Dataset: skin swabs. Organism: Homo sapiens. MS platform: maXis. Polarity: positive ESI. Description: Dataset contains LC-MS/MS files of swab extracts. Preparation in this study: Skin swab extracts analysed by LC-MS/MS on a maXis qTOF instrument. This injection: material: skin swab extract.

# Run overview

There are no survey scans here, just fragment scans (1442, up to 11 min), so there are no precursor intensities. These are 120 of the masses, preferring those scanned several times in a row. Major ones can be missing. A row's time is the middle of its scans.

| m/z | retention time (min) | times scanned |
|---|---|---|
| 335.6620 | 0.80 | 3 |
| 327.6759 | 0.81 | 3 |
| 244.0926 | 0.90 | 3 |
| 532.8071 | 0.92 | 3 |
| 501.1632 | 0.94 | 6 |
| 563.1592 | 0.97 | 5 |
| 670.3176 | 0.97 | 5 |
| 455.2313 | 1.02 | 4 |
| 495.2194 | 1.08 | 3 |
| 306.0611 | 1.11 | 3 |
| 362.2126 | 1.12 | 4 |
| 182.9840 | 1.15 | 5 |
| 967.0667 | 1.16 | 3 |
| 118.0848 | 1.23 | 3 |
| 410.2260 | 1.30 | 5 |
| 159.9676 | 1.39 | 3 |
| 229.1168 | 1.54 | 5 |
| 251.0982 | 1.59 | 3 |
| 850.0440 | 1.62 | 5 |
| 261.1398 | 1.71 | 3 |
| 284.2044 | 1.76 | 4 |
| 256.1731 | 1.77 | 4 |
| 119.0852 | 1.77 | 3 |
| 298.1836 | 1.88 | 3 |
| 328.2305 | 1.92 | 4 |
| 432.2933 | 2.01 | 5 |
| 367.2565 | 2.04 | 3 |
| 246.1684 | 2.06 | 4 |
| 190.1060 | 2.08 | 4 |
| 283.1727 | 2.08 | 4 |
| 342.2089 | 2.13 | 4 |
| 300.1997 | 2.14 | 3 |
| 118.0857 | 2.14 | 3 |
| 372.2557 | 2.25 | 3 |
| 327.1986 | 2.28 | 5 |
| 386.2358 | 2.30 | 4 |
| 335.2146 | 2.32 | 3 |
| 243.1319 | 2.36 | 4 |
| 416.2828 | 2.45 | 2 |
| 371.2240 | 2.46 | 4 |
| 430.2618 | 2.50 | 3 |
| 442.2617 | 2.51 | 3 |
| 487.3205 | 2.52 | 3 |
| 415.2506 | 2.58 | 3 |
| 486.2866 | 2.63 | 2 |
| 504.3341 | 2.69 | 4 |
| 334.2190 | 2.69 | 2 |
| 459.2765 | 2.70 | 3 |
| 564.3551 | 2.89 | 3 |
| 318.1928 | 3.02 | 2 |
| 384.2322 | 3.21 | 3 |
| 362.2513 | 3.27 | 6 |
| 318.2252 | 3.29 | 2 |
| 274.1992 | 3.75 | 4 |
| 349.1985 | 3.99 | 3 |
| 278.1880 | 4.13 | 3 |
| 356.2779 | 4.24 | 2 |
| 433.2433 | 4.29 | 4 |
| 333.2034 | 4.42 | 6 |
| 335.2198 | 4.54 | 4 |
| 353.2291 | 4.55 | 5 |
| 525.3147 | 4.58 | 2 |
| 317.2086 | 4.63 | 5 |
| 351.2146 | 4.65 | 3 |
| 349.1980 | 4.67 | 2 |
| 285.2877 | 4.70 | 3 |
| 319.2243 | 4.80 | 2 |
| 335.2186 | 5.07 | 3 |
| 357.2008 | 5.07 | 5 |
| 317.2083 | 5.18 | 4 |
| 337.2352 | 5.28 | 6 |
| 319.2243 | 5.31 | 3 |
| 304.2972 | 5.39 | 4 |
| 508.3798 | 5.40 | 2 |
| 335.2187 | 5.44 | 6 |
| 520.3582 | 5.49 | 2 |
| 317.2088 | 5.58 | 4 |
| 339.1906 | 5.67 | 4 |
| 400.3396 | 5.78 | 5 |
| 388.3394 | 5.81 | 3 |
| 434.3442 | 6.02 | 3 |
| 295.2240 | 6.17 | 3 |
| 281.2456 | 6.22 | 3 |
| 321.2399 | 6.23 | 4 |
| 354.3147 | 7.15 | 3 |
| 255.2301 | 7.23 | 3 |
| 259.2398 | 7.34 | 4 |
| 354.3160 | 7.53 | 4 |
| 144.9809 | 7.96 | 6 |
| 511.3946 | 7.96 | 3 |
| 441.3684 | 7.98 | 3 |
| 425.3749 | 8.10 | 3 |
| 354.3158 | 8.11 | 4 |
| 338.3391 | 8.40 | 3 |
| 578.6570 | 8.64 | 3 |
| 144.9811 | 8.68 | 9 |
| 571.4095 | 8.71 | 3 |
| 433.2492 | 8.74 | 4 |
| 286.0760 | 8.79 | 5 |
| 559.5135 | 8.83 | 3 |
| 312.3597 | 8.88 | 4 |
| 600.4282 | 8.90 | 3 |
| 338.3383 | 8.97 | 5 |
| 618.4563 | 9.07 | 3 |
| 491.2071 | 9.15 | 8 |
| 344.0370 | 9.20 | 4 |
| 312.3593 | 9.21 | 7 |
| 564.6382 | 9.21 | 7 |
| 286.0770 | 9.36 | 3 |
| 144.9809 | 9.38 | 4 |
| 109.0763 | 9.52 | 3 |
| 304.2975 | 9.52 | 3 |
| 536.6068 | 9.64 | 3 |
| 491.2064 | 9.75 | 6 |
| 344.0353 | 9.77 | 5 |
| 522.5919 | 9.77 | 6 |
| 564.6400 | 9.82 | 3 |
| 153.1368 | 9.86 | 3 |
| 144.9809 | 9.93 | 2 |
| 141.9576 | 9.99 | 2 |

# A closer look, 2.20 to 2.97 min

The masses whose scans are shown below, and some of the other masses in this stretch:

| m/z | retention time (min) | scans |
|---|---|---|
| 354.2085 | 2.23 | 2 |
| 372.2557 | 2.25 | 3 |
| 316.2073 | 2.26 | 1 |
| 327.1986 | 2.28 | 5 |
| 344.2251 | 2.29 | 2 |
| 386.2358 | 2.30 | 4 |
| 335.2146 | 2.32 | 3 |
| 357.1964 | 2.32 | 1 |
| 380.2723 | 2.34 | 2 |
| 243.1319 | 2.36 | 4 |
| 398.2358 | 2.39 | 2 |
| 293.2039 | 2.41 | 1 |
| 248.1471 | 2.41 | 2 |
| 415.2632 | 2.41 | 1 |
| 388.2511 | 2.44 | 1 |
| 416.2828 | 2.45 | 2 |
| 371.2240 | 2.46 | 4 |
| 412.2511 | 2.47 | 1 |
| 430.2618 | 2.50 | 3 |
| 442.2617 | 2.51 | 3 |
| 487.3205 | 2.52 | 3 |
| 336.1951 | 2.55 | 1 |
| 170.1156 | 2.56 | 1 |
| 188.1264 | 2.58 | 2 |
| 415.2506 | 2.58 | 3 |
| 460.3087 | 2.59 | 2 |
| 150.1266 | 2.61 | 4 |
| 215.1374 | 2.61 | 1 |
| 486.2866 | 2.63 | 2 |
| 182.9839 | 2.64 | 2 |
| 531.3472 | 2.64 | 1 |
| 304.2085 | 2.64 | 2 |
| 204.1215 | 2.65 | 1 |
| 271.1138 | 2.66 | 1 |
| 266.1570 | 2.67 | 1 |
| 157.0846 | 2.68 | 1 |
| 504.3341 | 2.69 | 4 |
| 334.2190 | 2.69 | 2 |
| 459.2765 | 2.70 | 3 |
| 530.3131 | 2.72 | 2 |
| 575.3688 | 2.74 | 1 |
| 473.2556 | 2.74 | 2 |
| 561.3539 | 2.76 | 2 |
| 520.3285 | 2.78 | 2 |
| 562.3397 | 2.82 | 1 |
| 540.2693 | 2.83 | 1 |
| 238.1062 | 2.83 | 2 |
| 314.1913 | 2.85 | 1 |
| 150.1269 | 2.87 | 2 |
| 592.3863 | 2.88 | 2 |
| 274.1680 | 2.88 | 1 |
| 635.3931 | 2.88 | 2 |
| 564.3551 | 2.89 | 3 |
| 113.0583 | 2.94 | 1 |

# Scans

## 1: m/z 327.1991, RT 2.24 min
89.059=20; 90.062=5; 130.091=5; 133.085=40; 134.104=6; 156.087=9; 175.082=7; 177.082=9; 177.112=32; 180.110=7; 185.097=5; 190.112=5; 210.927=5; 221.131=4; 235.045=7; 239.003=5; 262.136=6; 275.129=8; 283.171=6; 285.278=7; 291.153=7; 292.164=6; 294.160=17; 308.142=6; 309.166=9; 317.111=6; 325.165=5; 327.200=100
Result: Tentatively Dodecylbenzenesulfonic acid, CCCCCCCCCCCCc1ccc(S(=O)(=O)O)cc1 or a related isomer (C18H30O3S, [M+H]+).

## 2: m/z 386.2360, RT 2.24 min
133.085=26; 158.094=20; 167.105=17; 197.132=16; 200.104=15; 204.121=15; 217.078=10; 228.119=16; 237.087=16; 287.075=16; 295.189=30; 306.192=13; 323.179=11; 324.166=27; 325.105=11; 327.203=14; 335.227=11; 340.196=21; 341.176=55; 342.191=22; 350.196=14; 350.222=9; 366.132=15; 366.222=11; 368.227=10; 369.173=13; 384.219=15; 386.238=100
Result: Best ion formula, uncertain: C20H33N3NaO3+. This scan alone may not settle the call. Confidence 0.59.
Fragment ions: m/z 386.238 precursor | m/z 368.227 C20H31N3NaO2+ | m/z 340.196 C18H27N3NaO2+ | m/z 197.132 C15H17+

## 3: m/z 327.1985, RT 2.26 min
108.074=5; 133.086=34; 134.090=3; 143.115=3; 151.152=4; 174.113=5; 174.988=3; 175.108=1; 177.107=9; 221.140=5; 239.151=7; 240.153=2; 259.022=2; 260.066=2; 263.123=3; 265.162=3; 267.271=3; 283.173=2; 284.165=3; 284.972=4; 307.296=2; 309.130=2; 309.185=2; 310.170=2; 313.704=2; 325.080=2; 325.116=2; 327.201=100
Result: Tentatively heptaethylene glycol, OCCOCCOCCOCCOCCOCCOCCO (C14H30O8, [M+H]+). Confidence 0.61.
Ranked candidates for C14H30O8 [M+H]+: heptaethylene glycol, OCCOCCOCCOCCOCCOCCOCCO, p=0.61 | none of these, p=0.39
Fragment ions: m/z 327.201 precursor | m/z 283.173 C12H27O7+ | m/z 265.162 C12H25O6+ | m/z 239.151 C10H23O6+ | m/z 221.140 C10H21O5+ | m/z 133.086 C6H13O3+

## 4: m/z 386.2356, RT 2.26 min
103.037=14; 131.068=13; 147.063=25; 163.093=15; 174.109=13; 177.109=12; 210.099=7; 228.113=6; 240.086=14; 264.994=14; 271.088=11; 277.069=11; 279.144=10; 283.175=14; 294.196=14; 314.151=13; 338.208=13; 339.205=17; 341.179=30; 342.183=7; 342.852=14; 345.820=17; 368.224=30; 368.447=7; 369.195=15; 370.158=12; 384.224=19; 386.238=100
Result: Mass differences fit H2O to 368.224, C2H7N to 341.179. By mass alone: 103.037 C4H7O3+. Formula: undetermined. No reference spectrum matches.

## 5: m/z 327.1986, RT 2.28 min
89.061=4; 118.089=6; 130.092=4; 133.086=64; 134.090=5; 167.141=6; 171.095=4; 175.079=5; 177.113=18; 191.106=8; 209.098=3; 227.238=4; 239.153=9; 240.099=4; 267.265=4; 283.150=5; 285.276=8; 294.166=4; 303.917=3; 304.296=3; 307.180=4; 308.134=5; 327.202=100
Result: Tentatively Dodecylbenzenesulfonic acid, CCCCCCCCCCCCc1ccc(S(=O)(=O)O)cc1 or a related isomer (C18H30O3S, [M+H]+). Confidence 0.61.
Fragment ions: m/z 327.202 precursor | m/z 227.238 C15H31O+ | m/z 209.098 C12H17OS+ | m/z 191.106 C12H15O2+ | m/z 175.079 C8H15O2S+ | m/z 167.141 C11H19O+

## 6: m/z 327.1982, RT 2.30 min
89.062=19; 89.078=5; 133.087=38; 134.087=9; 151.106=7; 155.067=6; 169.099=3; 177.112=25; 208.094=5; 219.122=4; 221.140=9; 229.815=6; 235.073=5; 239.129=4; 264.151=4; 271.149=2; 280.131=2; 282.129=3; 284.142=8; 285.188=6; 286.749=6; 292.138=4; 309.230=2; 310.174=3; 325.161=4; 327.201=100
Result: Best ion formula, uncertain: C18H31O3S+.

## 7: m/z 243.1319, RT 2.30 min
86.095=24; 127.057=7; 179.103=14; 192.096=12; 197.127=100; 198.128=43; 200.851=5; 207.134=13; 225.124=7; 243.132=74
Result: Ion C11H19N2O4+, likely [M+H]+ of C11H18N2O4; structure open. Confidence 0.85.
Ranked candidates for C11H18N2O4 [M+H]+: Pyroglutamylleucine, CC(C)CC(NC(=O)C1CCC(=O)N1)C(=O)O, p=0.35 | PyroglutamylIsoleucine, CCC(C)C(NC(=O)C1CCC(=O)N1)C(=O)O, p=0.06 | 2-[(5-oxopyrrolidine-2-carbonyl)amino]hexanoic acid, CCCCC(NC(=O)C1CCC(=O)N1)C(=O)O, p=0.04 | none of these, p=0.55
Fragment ions: m/z 243.132 precursor | m/z 225.124 C11H17N2O3+ | m/z 197.127 C10H17N2O2+ | m/z 179.103 C6H15N2O4+ | m/z 86.095 C5H12N+

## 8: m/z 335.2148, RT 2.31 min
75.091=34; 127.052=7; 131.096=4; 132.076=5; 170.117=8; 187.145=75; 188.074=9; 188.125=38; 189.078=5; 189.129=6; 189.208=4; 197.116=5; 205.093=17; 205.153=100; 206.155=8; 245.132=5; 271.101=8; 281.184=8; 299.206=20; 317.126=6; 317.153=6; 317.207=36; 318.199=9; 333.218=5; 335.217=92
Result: Ion C15H31N2O6+, likely [M+H]+ of C15H30N2O6; structure open. Confidence 0.74.
Ranked candidates for C15H30N2O6 [M+H]+: CC(C)(CO)C(O)C(=O)NCCCNC(=O)C(O)C(C)(C)CO, p=0.34 | CC(C)(CO)CC(=O)NCC(O)CNC(=O)C(O)C(C)(C)CO, p=0.10 | none of these, p=0.56
Fragment ions: m/z 335.217 precursor | m/z 317.207 C15H29N2O5+ | m/z 281.184 C15H25N2O3+ | m/z 205.153 C9H21N2O3+ | m/z 187.145 C9H19N2O2+ | m/z 170.117 C9H16NO2+ | m/z 127.052 C10H7+ | m/z 75.091 C3H11N2+

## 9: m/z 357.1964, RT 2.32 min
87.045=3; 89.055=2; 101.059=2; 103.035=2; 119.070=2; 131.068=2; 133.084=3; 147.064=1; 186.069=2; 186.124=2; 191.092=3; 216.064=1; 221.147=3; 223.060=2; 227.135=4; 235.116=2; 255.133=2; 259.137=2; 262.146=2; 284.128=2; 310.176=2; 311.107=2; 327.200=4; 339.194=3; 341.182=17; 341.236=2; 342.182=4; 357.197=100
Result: Comes out with scan 8, and together they fit one molecule, C15H30N2O6, as [M+H]+ there and [M+Na]+ here. Tentatively CC(C)(CO)C(O)C(=O)NCCCNC(=O)C(O)C(C)(C)CO (C15H30N2O6, [M+Na]+). This ion alone may not settle the call. Confidence 0.61.
Fragment ions: m/z 357.197 precursor | m/z 262.146 C15H20NO3+ | m/z 235.116 C10H19O6+ | m/z 227.135 C9H20N2NaO3+ | m/z 221.147 C9H21N2O4+ | m/z 191.092 C8H15O5+ | m/z 147.064 C6H11O4+ | m/z 133.084 C6H13O3+ | m/z 119.070 C5H11O3+ | m/z 101.059 C5H9O2+ | m/z 87.045 C4H7O2+

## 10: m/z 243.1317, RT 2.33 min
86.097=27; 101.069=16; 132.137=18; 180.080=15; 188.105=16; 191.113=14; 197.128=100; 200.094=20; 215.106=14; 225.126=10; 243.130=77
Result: Mass differences fit CH2O2 to 197.128. By mass alone: 132.137 C7H18NO+, 86.097 C5H12N+. Formula candidates: C11H19N2O4+ 0.43. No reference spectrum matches.

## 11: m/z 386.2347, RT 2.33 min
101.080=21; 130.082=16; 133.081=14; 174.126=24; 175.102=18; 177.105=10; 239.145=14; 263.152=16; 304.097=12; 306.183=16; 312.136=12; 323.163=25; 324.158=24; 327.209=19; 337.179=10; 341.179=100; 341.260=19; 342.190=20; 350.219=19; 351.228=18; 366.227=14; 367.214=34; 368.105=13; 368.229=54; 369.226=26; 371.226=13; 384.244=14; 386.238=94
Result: Mass differences fit HF to 366.227, C2H7N to 341.179. By mass alone: 101.080 C3H9N4+. Formula: undetermined. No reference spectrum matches.

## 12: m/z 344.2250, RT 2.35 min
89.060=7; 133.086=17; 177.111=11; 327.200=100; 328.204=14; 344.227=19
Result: Elutes with scan 1, and the two masses fit one molecule, C18H30O3S, as [M+H]+ there and [M+NH4]+ here. From this scan alone: heptaethylene glycol, OCCOCCOCCOCCOCCOCCOCCO; C14H30O8, [M+NH4]+. No standard was run. Confidence 0.97.
Ranked candidates for C14H30O8 [M+NH4]+: heptaethylene glycol, OCCOCCOCCOCCOCCOCCOCCO, p=0.97 | none of these, p=0.03
Fragment ions: m/z 344.227 precursor | m/z 327.200 C14H31O8+ | m/z 177.111 C8H17O4+ (*CCOCCOCCOCCO) | m/z 133.086 C6H13O3+ (*CCOCCOCCO) | m/z 89.060 C4H9O2+ (*CCOCCO)

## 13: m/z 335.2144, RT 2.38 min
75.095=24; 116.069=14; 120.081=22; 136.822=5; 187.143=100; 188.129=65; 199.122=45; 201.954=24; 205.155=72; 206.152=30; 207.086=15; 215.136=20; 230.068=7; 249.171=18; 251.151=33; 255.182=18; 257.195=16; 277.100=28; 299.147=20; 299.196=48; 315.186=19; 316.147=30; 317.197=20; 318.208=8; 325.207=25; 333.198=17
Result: Elutes with scan 9, and the two masses fit one molecule, C15H30N2O6, as [M+Na]+ there and [M+H]+ here. Tentatively CC(C)(CO)C(O)C(=O)NCCCNC(=O)C(O)C(C)(C)CO (C15H30N2O6, [M+H]+). This scan alone may not settle the call. Confidence 0.60.
Ranked candidates for C15H30N2O6 [M+H]+: CC(C)(CO)C(O)C(=O)NCCCNC(=O)C(O)C(C)(C)CO, p=0.60 | none of these, p=0.40
Fragment ions: m/z 299.196 C15H27N2O4+ | m/z 249.171 C12H25O5+ | m/z 207.086 C8H15O6+ | m/z 206.152 C13H20NO+ | m/z 205.155 C9H21N2O3+ | m/z 188.129 C9H18NO3+ | m/z 187.143 C9H19N2O2+ | m/z 120.081 C8H10N+ | m/z 116.069 C5H10NO2+

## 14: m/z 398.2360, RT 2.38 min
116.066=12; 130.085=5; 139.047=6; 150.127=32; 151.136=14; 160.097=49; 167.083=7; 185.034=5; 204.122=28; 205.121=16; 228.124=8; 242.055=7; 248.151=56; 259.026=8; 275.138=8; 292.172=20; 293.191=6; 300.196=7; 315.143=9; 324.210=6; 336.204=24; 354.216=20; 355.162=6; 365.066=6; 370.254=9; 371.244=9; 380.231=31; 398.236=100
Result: Ion C17H36NO9+, likely [M+H]+ of C17H35NO9; structure open. This scan alone may not settle the call. Confidence 0.87.
Ranked candidates for C17H35NO9 [M+H]+: O=CN(CCOCCOCCOCCO)CCOCCOCCOCCO (in silico), p=0.10 | none of these, p=0.90
Fragment ions: m/z 398.236 precursor | m/z 380.231 C17H34NO8+ | m/z 336.204 C15H30NO7+ | m/z 292.172 C13H26NO6+ | m/z 248.151 C11H22NO5+ | m/z 205.121 C13H17O2+ | m/z 204.122 C9H18NO4+ | m/z 160.097 C7H14NO3+ | m/z 150.127 C10H16N+ | m/z 130.085 C6H12NO2+

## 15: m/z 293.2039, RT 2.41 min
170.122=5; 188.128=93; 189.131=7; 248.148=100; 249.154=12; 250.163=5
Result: Mass differences fit C2H7N to 248.148. Formula candidates: C13H29N2O5+ 0.08. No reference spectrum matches.

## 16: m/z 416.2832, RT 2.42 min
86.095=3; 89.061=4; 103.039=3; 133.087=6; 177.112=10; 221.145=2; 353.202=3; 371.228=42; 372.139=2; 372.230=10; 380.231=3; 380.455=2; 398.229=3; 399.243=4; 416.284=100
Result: Mass differences fit C2H7N to 371.228. By mass alone: 89.061 C4H9O2+, 86.095 C5H12N+. Formula candidates: C22H42NO4S+ 0.31. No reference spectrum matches.

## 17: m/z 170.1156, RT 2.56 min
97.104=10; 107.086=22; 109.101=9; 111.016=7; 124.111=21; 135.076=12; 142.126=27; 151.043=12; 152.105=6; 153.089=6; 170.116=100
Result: Best ion formula, uncertain: C9H16NO2+. This ion alone may not settle the call.

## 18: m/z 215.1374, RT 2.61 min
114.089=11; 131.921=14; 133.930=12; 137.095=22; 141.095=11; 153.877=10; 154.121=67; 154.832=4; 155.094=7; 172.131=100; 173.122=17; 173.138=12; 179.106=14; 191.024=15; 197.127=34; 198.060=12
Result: Mass differences fit H2O to 197.127, HNCO to 172.131. Formula: undetermined. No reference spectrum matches.

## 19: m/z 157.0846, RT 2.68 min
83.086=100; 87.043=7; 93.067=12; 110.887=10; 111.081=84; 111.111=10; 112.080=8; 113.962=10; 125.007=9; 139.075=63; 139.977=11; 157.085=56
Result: Composition C8H13O3+; not identified further. Confidence 1.00.
Ranked candidates: 3,3,5-trimethyloxane-2,6-dione, CC1CC(C)(C)C(=O)OC1=O as [M+H]+, p=0.18 | 3-methyl-4-propan-2-yloxolane-2,5-dione, CC(C)C1C(=O)OC(=O)C1C as [M+H]+, p=0.04 | Suberic acid, O=C(O)CCCCCCC(=O)O as [M+H-H2O]+, p=0.04 | none of these, p=0.74
Fragment ions: m/z 157.085 precursor | m/z 139.075 C8H11O2+ | m/z 111.081 C7H11O+ | m/z 87.043 C4H7O2+ | m/z 83.086 C6H11+

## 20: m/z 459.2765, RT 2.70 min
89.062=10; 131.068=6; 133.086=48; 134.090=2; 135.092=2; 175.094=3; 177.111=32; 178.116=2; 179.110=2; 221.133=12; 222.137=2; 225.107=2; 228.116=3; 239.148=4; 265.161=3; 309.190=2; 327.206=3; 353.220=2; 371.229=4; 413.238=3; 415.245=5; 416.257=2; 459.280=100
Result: decaethylene glycol, OCCOCCOCCOCCOCCOCCOCCOCCOCCOCCO; C20H42O11, [M+H]+. No standard was run. Confidence 0.92.
Ranked candidates for C20H42O11 [M+H]+: decaethylene glycol, OCCOCCOCCOCCOCCOCCOCCOCCOCCOCCO, p=0.92 | none of these, p=0.08
Fragment ions: m/z 459.280 precursor | m/z 413.238 C18H37O10+ | m/z 371.229 C16H35O9+ (*OCCOCCOCCOCCOCCOCCOCCOCCO) | m/z 353.220 C16H33O8+ (*CCOCCOCCOCCOCCOCCOCCOCCO) | m/z 309.190 C14H29O7+ (*CCOCCOCCOCCOCCOCCOCCO) | m/z 239.148 C10H23O6+ (*OCCOCCOCCOCCOCCO) | m/z 221.133 C17H17+ | m/z 177.111 C8H17O4+ (*CCOCCOCCOCCO) | m/z 175.094 C8H15O4+ | m/z 133.086 C6H13O3+ (*CCOCCOCCO)

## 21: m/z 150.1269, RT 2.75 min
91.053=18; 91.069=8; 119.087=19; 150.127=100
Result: Composition C10H16N+; not identified further. Confidence 1.00. Likely class: Benzene and substituted derivatives.
Fragment ions: m/z 150.127 precursor | m/z 119.087 C9H11+ | m/z 91.053 C7H7+

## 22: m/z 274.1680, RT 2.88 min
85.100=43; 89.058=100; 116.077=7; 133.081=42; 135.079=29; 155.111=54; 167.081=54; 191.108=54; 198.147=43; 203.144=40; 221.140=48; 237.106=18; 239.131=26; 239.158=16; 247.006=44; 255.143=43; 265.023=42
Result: Mass differences fit H2O + NH3 to 239.131. By mass alone: 85.100 C6H13+. Formula: undetermined. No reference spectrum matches.

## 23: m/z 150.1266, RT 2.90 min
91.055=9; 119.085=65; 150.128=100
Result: Composition C10H16N+; not identified further. Confidence 1.00.
Fragment ions: m/z 150.128 precursor | m/z 119.085 C9H11+ | m/z 91.055 C7H7+

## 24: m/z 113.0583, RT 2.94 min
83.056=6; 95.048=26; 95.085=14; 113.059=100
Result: Ion C6H9O2+, likely [M+H]+ of C6H8O2; structure open. This scan alone may not settle the call. Confidence 0.91.
Ranked candidates for C6H8O2 [M+H]+: 2-Hydroxy-3-methyl-2-cyclopenten-1-one, CC1=C(O)C(=O)CC1, p=0.14 | 1,2-Cyclohexanedione, O=C1CCCCC1=O, p=0.10 | Parasorbic acid, CC1CC=CC(=O)O1, p=0.05 | 3-hydroxycyclohex-2-enone, O=C1C=C(O)CCC1, p=0.03 | none of these, p=0.68
Fragment ions: m/z 113.059 precursor | m/z 95.048 C6H7O+

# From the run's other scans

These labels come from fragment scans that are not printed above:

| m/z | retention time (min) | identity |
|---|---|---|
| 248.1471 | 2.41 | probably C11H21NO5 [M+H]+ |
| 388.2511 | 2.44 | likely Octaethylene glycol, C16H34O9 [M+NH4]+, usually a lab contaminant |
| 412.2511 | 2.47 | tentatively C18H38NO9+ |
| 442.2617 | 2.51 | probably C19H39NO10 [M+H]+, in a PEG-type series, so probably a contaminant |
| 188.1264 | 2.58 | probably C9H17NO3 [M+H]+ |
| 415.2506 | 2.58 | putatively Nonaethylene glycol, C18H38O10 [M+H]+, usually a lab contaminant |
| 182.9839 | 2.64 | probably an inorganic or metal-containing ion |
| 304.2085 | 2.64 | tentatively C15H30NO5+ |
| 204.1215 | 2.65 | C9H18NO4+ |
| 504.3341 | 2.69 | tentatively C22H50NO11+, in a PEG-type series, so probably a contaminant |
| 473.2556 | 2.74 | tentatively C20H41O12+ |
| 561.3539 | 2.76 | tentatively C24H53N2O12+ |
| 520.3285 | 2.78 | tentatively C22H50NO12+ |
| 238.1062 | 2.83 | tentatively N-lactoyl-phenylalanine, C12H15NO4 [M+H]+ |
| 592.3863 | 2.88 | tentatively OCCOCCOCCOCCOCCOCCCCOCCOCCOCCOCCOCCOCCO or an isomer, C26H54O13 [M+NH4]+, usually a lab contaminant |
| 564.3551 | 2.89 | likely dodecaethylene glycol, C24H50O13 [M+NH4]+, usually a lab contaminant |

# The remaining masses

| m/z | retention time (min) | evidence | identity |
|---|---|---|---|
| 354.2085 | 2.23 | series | likely an ethoxylated polymer, in a series with steps of C2H4O |
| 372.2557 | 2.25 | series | likely an ethoxylated polymer, in a series with steps of C2H4O |
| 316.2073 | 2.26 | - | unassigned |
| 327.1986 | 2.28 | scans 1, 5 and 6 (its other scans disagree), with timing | tentatively Dodecylbenzenesulfonic acid or an isomer, C18H30O3S [M+H]+, usually a lab contaminant, though it may just be [M+H]+ of the molecule that gives 344.2251 (heptaethylene glycol), usually a lab contaminant |
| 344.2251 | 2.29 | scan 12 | heptaethylene glycol, C14H30O8 [M+NH4]+, usually a lab contaminant |
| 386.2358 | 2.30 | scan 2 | tentatively C20H33N3NaO3+ |
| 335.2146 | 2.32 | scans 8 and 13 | tentatively CC(C)(CO)C(O)C(=O)NCCCNC(=O)C(O)C(C)(C)CO, C15H30N2O6 [M+H]+ |
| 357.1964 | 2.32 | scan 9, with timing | probably [M+Na]+ of the molecule that gives 335.2146 (tentatively CC(C)(CO)C(O)C(=O)NCCCNC(=O)C(O)C(C)(C)CO) |
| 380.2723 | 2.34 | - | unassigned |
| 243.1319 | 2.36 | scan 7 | probably C11H18N2O4 [M+H]+ |
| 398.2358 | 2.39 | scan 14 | probably C17H35NO9 [M+H]+, in a PEG-type series, so probably a contaminant |
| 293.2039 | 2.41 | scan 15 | unassigned |
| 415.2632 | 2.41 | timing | probably [M+NH4]+ of the molecule that gives 398.2358 (C17H35NO9), in a PEG-type series, so probably a contaminant |
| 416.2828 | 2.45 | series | likely an ethoxylated polymer, in a series with steps of C2H4O |
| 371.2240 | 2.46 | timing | probably [M+H]+ of the molecule that gives 388.2511 (likely Octaethylene glycol), usually a lab contaminant |
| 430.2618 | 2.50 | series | likely an ethoxylated polymer, in a series with steps of C2H4O |
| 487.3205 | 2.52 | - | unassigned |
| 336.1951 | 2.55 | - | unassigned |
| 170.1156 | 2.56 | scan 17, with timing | probably [M+H-H2O]+ of the molecule that gives 188.1264 (C9H17NO3) |
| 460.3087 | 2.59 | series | likely an ethoxylated polymer, in a series with steps of C2H4O |
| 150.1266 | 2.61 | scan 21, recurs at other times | C10H16N+ (perhaps background, or a peak's tail) |
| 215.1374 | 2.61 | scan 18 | unassigned |
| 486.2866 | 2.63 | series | likely an ethoxylated polymer, in a series with steps of C2H4O |
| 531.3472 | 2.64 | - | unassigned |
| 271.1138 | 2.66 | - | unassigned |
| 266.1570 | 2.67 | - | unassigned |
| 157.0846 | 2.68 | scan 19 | C8H13O3+ |
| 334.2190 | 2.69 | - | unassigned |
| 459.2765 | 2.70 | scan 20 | decaethylene glycol, C20H42O11 [M+H]+, usually a lab contaminant |
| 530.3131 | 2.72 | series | likely an ethoxylated polymer, in a series with steps of C2H4O |
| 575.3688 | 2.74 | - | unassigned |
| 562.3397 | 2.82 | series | likely an ethoxylated polymer, in a series with steps of C2H4O |
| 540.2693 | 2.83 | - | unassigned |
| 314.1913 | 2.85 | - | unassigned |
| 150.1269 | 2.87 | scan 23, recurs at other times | C10H16N+ (perhaps background, or a peak's tail) |
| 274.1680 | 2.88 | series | likely an ethoxylated polymer, in a series with steps of C2H4O |
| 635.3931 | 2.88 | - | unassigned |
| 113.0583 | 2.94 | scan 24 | probably C6H8O2 [M+H]+ |

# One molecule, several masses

- At 2.32 min, 2 masses probably come from one molecule, tentatively CC(C)(CO)C(O)C(=O)NCCCNC(=O)C(O)C(C)(C)CO (C15H30N2O6): 335.2146 [M+H]+ and 357.1964 [M+Na]+.
- At 2.39 min, 2 masses probably come from one molecule, C17H35NO9, in a PEG-type series, so probably a contaminant: 398.2358 [M+H]+ and 415.2632 [M+NH4]+.
- At 2.44 min, 2 masses probably come from one molecule, likely Octaethylene glycol (C16H34O9), usually a lab contaminant: 388.2511 [M+NH4]+ and 371.2240 [M+H]+.
- At 2.58 min, 2 masses probably come from one molecule, C9H17NO3: 188.1264 [M+H]+ and 170.1156 [M+H-H2O]+.